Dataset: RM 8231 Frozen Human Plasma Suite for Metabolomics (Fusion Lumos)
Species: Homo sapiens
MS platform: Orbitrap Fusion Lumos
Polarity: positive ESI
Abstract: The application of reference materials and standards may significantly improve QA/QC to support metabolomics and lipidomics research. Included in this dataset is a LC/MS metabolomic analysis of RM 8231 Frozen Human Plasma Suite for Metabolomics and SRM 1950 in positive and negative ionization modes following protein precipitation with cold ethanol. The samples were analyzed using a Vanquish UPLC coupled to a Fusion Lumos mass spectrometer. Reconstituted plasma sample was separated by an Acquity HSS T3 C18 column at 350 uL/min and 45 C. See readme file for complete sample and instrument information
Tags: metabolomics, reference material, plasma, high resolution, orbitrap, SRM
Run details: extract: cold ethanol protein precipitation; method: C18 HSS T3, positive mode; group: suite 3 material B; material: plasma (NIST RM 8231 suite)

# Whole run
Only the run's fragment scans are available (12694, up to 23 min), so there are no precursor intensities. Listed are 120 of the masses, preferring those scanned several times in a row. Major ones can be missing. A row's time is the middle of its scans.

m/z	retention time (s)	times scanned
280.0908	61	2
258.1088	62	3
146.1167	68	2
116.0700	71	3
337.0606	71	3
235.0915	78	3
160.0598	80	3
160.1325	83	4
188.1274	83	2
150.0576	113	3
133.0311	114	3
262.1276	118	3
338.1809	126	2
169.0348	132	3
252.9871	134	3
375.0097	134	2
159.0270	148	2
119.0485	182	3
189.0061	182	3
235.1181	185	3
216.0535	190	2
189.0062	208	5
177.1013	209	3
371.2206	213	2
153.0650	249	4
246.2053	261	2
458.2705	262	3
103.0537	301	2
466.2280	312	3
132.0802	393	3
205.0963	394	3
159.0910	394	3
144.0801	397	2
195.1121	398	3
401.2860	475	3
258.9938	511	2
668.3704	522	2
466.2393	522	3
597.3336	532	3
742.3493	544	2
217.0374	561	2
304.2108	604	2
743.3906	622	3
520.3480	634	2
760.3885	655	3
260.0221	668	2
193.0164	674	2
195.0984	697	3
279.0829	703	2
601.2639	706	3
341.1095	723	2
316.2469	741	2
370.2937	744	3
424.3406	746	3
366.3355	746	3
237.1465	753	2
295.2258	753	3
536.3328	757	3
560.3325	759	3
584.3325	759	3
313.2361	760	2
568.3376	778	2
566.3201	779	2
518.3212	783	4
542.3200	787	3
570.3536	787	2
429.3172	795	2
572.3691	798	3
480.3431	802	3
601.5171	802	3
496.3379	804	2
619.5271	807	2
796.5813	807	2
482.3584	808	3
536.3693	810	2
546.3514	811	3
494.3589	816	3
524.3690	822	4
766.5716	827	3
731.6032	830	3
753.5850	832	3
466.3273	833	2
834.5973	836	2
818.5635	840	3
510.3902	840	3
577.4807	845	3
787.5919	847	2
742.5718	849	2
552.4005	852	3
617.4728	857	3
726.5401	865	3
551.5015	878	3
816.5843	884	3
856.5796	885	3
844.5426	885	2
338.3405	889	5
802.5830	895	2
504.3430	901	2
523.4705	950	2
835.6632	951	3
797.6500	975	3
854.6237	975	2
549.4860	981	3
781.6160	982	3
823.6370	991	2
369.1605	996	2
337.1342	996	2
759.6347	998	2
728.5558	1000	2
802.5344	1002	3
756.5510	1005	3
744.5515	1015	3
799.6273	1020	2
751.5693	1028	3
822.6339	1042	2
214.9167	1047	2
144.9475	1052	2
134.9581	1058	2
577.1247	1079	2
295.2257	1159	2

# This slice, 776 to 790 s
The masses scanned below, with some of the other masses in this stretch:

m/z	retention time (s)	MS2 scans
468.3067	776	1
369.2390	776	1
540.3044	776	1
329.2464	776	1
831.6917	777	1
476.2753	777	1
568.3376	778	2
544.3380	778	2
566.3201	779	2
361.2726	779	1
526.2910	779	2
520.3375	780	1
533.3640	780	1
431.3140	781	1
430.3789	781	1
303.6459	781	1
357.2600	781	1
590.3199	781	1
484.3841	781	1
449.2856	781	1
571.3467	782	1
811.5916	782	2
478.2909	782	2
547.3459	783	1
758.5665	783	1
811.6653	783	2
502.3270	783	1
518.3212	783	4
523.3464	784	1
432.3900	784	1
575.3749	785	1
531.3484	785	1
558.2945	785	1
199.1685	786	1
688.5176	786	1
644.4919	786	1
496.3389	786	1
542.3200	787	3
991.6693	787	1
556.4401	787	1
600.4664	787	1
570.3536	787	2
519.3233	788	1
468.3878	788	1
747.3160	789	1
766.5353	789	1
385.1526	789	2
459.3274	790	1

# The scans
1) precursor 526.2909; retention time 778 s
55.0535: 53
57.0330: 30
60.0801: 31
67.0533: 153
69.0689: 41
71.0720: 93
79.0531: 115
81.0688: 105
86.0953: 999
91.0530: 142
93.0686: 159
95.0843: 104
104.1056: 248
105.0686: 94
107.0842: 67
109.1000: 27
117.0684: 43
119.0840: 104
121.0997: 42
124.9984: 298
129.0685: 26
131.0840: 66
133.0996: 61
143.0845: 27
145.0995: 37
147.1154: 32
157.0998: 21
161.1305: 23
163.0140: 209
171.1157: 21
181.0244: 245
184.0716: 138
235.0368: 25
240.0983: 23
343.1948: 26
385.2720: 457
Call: Composition C27H45NO7P+; not identified further. Class: Glycerophospholipids.
Assigned peaks:
- 385.2720 C25H37O3+ (C2H8NO4P lost)
- 184.0716 C5H15NO4P+
- 181.0244 C5H10O5P+
- 163.0140 C5H8O4P+
- 133.0996 C10H13+
- 131.0840 C10H11+
- 124.9984 C2H6O4P+
- 121.0997 C9H13+
- 119.0840 C9H11+
- 117.0684 C9H9+
- 107.0842 C8H11+
- 105.0686 C8H9+
- 104.1056 C5H14NO+
- 95.0843 C7H11+
- 93.0686 C7H9+
- 91.0530 C7H7+
- 86.0953 C5H12N+
- 81.0688 C6H9+
- 79.0531 C6H7+
- 69.0689 C5H9+
- 67.0533 C5H7+
- 55.0535 C4H7+

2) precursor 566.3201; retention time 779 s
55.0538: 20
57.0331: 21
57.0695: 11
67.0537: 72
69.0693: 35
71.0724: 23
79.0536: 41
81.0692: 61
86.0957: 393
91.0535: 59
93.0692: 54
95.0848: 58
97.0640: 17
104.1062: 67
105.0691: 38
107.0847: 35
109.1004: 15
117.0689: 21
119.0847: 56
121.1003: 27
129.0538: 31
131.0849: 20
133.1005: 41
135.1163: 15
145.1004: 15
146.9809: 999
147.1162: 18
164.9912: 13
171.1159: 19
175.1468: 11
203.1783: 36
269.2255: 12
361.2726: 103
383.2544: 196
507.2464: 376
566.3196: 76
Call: Likely formula C28H50NO7P ([M+Na]+, ion C28H50NNaO7P+). Class: Glycerophospholipids.
Assigned peaks:
- 566.3196 precursor
- 383.2544 C25H35O3+
- 146.9809 C2H5NaO4P+
- 133.1005 C10H13+
- 119.0847 C9H11+
- 104.1062 C5H14NO+
- 95.0848 C7H11+
- 93.0692 C7H9+
- 91.0535 C7H7+
- 86.0957 C5H12N+
- 81.0692 C6H9+
- 79.0536 C6H7+
- 67.0537 C5H7+

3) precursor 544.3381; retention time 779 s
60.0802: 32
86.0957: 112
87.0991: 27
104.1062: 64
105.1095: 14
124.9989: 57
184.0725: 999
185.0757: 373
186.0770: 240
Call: Comes out with scan 2, and the two masses fit one molecule, C28H50NO7P, as [M+Na]+ there and [M+H]+ here. Level 3: LPC 20:4 | C28H50NO7P | [M+H]+.
Assigned peaks:
- 184.0725 C5H15NO4P+
- 124.9989 C2H6O4P+
- 104.1062 C5H14NO+
- 86.0957 C5H12N+

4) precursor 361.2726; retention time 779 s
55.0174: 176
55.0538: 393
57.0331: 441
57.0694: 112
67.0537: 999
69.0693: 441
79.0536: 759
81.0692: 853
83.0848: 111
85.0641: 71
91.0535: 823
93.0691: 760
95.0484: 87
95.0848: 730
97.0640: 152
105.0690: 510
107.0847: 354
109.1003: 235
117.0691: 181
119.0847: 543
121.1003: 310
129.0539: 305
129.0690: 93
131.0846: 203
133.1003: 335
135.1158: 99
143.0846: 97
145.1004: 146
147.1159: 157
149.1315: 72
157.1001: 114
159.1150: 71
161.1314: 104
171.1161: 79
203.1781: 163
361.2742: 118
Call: Composition C23H37O3+; not identified further.
Assigned peaks:
- 361.2742 precursor
- 203.1781 C15H23+ (C8H14O3 lost)
- 171.1161 C13H15+ (C10H22O3 lost)
- 161.1314 C12H17+
- 159.1150 C12H15+
- 157.1001 C12H13+
- 149.1315 C11H17+
- 147.1159 C11H15+
- 145.1004 C11H13+
- 143.0846 C11H11+
- 135.1158 C10H15+
- 133.1003 C10H13+
- 131.0846 C10H11+
- 129.0690 C10H9+
- 129.0539 C6H9O3+
- 121.1003 C9H13+
- 119.0847 C9H11+
- 117.0691 C9H9+
- 109.1003 C8H13+
- 107.0847 C8H11+
- 105.0690 C8H9+
- 97.0640 C6H9O+
- 95.0848 C7H11+
- 95.0484 C6H7O+
- 93.0691 C7H9+
- 91.0535 C7H7+
- 85.0641 C5H9O+
- 83.0848 C6H11+
- 81.0692 C6H9+
- 79.0536 C6H7+
- 69.0693 C5H9+
- 67.0537 C5H7+
- 57.0694 C4H9+
- 57.0331 C3H5O+
- 55.0538 C4H7+
- 55.0174 C3H3O+

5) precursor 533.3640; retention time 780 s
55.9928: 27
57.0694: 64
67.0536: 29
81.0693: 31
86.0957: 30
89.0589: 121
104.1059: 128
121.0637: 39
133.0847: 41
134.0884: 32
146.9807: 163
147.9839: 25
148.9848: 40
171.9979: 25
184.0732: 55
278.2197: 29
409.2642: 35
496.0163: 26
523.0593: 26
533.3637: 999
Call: Fragments with one fitting formula: 133.0847 C6H13O3+, 121.0637 C8H9O+, 104.1059 C5H14NO+, 89.0589 C4H9O2+, 86.0957 C5H12N+, 81.0693 C6H9+, 67.0536 C5H7+, 57.0694 C4H9+. No formula scored well. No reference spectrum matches.

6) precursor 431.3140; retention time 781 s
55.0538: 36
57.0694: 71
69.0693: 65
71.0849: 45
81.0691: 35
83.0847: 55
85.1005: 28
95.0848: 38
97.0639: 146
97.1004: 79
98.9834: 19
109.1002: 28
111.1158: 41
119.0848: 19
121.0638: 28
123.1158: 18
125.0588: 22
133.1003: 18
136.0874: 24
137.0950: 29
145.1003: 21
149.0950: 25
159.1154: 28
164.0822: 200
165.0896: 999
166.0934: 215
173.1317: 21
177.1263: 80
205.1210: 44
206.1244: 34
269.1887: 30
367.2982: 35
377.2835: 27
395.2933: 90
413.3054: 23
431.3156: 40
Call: Composition C27H43O4+; not identified further. Class: Steroids and steroid derivatives. A better scan would help confirm this.
Assigned peaks:
- 431.3156 precursor
- 205.1210 C13H17O2+
- 177.1263 C12H17O+
- 165.0896 C10H13O2+
- 164.0822 C10H12O2+•
- 111.1158 C8H15+
- 97.1004 C7H13+
- 97.0639 C6H9O+
- 83.0847 C6H11+
- 71.0849 C5H11+
- 69.0693 C5H9+
- 57.0694 C4H9+

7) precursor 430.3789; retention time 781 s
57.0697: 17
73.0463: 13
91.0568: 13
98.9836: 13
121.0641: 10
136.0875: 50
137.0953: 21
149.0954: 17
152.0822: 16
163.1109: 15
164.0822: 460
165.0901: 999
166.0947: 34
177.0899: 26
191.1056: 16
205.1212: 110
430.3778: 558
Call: Fragments with one fitting formula: 165.0901 C10H13O2+. Formula candidates: C25H53NO2P+, score 0.15. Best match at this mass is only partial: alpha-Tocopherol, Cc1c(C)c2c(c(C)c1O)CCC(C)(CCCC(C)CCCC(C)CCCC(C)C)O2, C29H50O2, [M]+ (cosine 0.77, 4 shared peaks).

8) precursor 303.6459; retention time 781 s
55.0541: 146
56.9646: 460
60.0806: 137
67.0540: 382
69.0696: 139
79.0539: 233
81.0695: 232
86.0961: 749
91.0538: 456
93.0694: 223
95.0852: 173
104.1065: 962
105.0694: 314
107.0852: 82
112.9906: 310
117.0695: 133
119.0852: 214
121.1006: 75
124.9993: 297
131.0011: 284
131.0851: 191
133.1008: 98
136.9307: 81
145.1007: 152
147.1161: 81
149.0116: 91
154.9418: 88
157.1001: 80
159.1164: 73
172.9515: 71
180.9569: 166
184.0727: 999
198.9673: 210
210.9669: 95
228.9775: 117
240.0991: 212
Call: Fragments with one fitting formula: 95.0852 C7H11+, 93.0694 C7H9+, 91.0538 C7H7+, 86.0961 C5H12N+, 81.0695 C6H9+, 79.0539 C6H7+, 69.0696 C5H9+, 67.0540 C5H7+, 60.0806 C3H10N+, 55.0541 C4H7+. No formula scored well. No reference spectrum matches.

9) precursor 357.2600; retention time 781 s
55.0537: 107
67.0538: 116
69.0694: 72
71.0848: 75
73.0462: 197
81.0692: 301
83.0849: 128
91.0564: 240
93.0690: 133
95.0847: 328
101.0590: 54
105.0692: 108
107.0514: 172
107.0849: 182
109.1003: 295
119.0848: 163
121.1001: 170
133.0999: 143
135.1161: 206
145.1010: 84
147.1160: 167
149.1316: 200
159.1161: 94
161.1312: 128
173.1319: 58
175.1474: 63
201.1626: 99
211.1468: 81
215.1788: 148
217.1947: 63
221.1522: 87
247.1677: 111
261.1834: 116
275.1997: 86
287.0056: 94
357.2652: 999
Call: Fragments with one fitting formula: 161.1312 C12H17+, 159.1161 C12H15+, 149.1316 C11H17+, 147.1160 C11H15+, 135.1161 C10H15+, 133.0999 C10H13+, 121.1001 C9H13+, 119.0848 C9H11+, 109.1003 C8H13+, 107.0849 C8H11+, 105.0692 C8H9+, 101.0590 C5H9O2+, 95.0847 C7H11+, 93.0690 C7H9+, 83.0849 C6H11+, 81.0692 C6H9+, 71.0848 C5H11+, 69.0694 C5H9+, 67.0538 C5H7+, 55.0537 C4H7+. Formula candidates: C24H37S+, score 0.34. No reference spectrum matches.

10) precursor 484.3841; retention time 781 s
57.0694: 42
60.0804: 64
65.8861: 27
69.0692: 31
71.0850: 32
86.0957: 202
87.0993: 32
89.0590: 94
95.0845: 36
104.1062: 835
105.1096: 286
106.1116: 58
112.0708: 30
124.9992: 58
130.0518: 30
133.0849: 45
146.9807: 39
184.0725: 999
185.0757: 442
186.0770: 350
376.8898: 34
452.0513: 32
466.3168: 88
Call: Fragments with one fitting formula: 104.1062 C5H14NO+, 89.0590 C4H9O2+, 86.0957 C5H12N+, 60.0804 C3H10N+. No formula scored well. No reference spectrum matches.

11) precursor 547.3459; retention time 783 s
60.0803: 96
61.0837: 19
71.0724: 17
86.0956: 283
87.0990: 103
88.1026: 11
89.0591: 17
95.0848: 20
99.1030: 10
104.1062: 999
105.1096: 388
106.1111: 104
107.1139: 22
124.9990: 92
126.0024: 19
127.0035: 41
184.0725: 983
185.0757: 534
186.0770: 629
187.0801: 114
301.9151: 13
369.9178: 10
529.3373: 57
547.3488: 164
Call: Best ion formula, uncertain: C25H53N2NaO7P+. This ion alone may not settle the call.
Assigned peaks:
- 547.3488 precursor
- 104.1062 C5H14NO+
- 86.0956 C5H12N+
- 60.0803 C3H10N+

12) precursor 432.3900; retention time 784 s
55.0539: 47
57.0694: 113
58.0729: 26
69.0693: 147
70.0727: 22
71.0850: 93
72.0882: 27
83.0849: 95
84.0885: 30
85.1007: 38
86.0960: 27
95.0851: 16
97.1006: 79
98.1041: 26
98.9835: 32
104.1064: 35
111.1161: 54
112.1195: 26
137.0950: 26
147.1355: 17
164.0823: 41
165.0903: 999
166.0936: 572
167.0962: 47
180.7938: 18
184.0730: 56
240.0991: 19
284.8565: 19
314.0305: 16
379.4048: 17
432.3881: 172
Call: Tentatively alpha-Tocopherol, Cc1c(C)c2c(c(C)c1O)CCC(C)(CCCC(C)CCCC(C)CCCC(C)C)O2 or a related isomer (C29H50O2, [M+H]+). Class: Prenol lipids. The selected precursor is its M+1 isotope peak.

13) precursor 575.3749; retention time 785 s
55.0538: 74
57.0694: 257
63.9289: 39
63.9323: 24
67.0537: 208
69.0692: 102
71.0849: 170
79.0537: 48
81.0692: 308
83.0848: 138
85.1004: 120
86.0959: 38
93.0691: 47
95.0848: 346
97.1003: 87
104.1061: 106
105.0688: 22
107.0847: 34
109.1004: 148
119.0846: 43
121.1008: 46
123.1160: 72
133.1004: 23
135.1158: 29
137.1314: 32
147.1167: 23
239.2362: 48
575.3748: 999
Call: Fragments with one fitting formula: 137.1314 C10H17+, 135.1158 C10H15+, 133.1004 C10H13+, 123.1160 C9H15+, 121.1008 C9H13+, 119.0846 C9H11+, 109.1004 C8H13+, 107.0847 C8H11+, 105.0688 C8H9+, 104.1061 C5H14NO+, 97.1003 C7H13+, 95.0848 C7H11+, 93.0691 C7H9+, 86.0959 C5H12N+, 85.1004 C6H13+, 83.0848 C6H11+, 81.0692 C6H9+, 79.0537 C6H7+, 71.0849 C5H11+, 69.0692 C5H9+, 67.0537 C5H7+, 57.0694 C4H9+, 55.0538 C4H7+. No formula scored well. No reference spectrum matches.

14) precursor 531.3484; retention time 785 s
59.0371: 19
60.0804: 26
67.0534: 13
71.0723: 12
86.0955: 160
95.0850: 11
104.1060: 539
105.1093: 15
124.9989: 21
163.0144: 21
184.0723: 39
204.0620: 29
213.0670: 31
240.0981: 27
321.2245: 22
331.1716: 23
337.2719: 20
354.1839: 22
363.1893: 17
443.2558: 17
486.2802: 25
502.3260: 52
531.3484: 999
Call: Best ion formula, uncertain: C24H47N6O7+. This spectrum alone may not be enough to confirm it.
Assigned peaks:
- 531.3484 precursor
- 321.2245 C16H33O6+
- 104.1060 C5H14NO+
- 86.0955 C5H12N+
- 60.0804 C3H10N+

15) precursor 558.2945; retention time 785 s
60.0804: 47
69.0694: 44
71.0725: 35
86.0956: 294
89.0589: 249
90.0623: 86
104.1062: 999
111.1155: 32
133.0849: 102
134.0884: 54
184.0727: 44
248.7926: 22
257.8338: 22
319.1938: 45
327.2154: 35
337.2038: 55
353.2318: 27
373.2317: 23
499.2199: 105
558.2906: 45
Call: Tentatively the lipid LPC 18:2 (C26H50NO7P, [M+K]+).
Assigned peaks:
- 558.2906 precursor
- 499.2199 C23H41KO7P+ (C3H9N lost)
- 104.1062 C5H14NO+
- 86.0956 C5H12N+
- 69.0694 C5H9+
- 60.0804 C3H10N+

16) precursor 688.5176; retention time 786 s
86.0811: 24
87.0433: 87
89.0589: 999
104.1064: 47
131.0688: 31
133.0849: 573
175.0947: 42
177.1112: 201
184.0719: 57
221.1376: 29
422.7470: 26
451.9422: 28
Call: Likely formula C34H70O12 ([M+NH4]+, ion C34H74NO12+). Class: Organooxygen compounds.
Possible structures for C34H70O12 [M+NH4]+ (probability):
- CCCCCCCCCCCCOCCOCCOCCOCCOCCOCCOCCOCCOCCOCCOCCO 0.36
- CCCCCCCCCCC(C)OCCOCCOCCOCCOCCOCCOCCOCCOCCOCCOCCO (in silico) 0.04
- not listed 0.60
Assigned peaks:
- 177.1112 C8H17O4+
- 175.0947 C8H15O4+
- 133.0849 C6H13O3+
- 89.0589 C4H9O2+
- 87.0433 C4H7O2+

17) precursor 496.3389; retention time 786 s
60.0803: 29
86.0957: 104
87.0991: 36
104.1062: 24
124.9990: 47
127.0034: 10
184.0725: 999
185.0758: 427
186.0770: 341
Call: lysophosphatidylcholine; LPC 16:0; C24H50NO7P; [M+H]+.
Assigned peaks:
- 184.0725 C5H15NO4P+
- 124.9990 C2H6O4P+
- 86.0957 C5H12N+

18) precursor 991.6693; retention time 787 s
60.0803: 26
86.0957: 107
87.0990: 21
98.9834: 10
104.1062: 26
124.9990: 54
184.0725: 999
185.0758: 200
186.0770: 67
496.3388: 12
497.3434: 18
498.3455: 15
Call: Comes out with scan 17, and the two masses fit one molecule, C24H50NO7P, as [M+H]+ there and [2M+H]+ here. So this ion is probably C48H101N2O14P2+.
Assigned peaks:
- 184.0725 C5H15NO4P+
- 124.9990 C2H6O4P+
- 86.0957 C5H12N+

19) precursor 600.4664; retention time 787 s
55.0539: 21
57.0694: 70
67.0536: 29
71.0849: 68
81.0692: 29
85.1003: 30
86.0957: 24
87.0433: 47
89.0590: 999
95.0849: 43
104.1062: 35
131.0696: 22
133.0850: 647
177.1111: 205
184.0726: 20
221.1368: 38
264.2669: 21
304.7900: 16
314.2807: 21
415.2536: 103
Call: Likely Polidocanol, CCCCCCCCCCCCOCCOCCOCCOCCOCCOCCOCCOCCOCCO or a close isomer (C30H62O10, [M+NH4]+). Class: Organooxygen compounds.
Assigned peaks:
- 177.1111 C8H17O4+
- 133.0850 C6H13O3+
- 95.0849 C7H11+
- 89.0590 C4H9O2+
- 87.0433 C4H7O2+
- 71.0849 C5H11+
- 57.0694 C4H9+

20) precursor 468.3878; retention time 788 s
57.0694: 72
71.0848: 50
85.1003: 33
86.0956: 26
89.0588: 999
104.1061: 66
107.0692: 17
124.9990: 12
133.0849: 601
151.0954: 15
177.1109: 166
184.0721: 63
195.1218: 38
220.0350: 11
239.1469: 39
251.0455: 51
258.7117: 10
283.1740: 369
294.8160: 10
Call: Likely formula C24H50O7 ([M+NH4]+, ion C24H54NO7+). Class: Organooxygen compounds.
Possible structures for C24H50O7 [M+NH4]+ (probability):
- Hexaethylene glycol monododecyl ether, CCCCCCCCCCCCOCCOCCOCCOCCOCCOCCO 0.38
- CCCCCCCCCCC(C)OCCOCCOCCOCCOCCOCCO (in silico) 0.05
- not listed 0.57
Assigned peaks:
- 283.1740 C12H27O7+ (C12H27N lost)
- 71.0848 C5H11+
- 57.0694 C4H9+

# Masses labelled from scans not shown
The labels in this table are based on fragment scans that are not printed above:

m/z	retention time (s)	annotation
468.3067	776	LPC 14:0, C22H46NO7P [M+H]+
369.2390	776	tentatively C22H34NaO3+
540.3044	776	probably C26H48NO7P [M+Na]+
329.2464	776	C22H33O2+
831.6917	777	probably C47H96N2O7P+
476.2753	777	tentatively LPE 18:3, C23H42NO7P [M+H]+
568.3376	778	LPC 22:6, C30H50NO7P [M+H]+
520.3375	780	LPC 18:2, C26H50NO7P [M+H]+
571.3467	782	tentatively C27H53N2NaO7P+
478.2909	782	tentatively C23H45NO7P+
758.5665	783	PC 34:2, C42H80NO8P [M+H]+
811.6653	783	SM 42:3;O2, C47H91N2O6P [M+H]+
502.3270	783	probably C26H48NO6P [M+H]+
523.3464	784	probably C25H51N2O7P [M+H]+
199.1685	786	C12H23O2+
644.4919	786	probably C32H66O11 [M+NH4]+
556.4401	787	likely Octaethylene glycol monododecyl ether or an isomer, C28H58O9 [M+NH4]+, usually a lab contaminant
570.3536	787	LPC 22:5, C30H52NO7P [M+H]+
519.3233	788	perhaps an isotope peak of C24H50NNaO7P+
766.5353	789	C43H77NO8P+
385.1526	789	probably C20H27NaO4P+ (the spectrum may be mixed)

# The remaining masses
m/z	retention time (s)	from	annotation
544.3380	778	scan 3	LPC 20:4, C28H50NO7P [M+H]+
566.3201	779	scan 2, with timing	probably [M+Na]+ of the molecule that gives 544.3380 (LPC 20:4)
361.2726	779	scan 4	C23H37O3+
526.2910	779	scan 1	C27H45NO7P+
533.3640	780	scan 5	unassigned
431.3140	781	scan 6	probably C27H43O4+
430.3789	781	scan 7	unassigned
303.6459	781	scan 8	unassigned
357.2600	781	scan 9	unassigned
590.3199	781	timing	probably [M+Na]+ of the molecule that gives 568.3376 (LPC 22:6)
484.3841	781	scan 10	unassigned
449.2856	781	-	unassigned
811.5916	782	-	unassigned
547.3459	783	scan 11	tentatively C25H53N2NaO7P+
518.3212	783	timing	probably [M+Na]+ of the molecule that gives 496.3389 (LPC 16:0)
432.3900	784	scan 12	perhaps an isotope peak of C29H51O2+
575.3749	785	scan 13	unassigned
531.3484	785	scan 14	tentatively C24H47N6O7+
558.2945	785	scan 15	tentatively LPC 18:2, C26H50NO7P [M+K]+
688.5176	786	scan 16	probably C34H70O12 [M+NH4]+
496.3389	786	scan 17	LPC 16:0, C24H50NO7P [M+H]+
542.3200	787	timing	probably [M+Na]+ of the molecule that gives 558.2945 (tentatively LPC 18:2)
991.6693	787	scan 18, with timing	probably [2M+H]+ of the molecule that gives 496.3389 (LPC 16:0)
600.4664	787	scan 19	likely Polidocanol or an isomer, C30H62O10 [M+NH4]+, usually a lab contaminant
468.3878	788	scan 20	probably C24H50O7 [M+NH4]+
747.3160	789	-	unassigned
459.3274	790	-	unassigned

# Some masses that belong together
- At 778 s, 2 masses probably come from one molecule, LPC 22:6 (C30H50NO7P): 568.3376 [M+H]+ and 590.3199 [M+Na]+.
- At 778 s, 2 masses probably come from one molecule, LPC 20:4 (C28H50NO7P): 544.3380 [M+H]+ and 566.3201 [M+Na]+.
- At 785 s, 2 masses probably come from one molecule, tentatively LPC 18:2 (C26H50NO7P): 558.2945 [M+K]+ and 542.3200 [M+Na]+.
- At 786 s, 3 masses probably come from one molecule, LPC 16:0 (C24H50NO7P): 496.3389 [M+H]+, 518.3212 [M+Na]+ and 991.6693 [2M+H]+.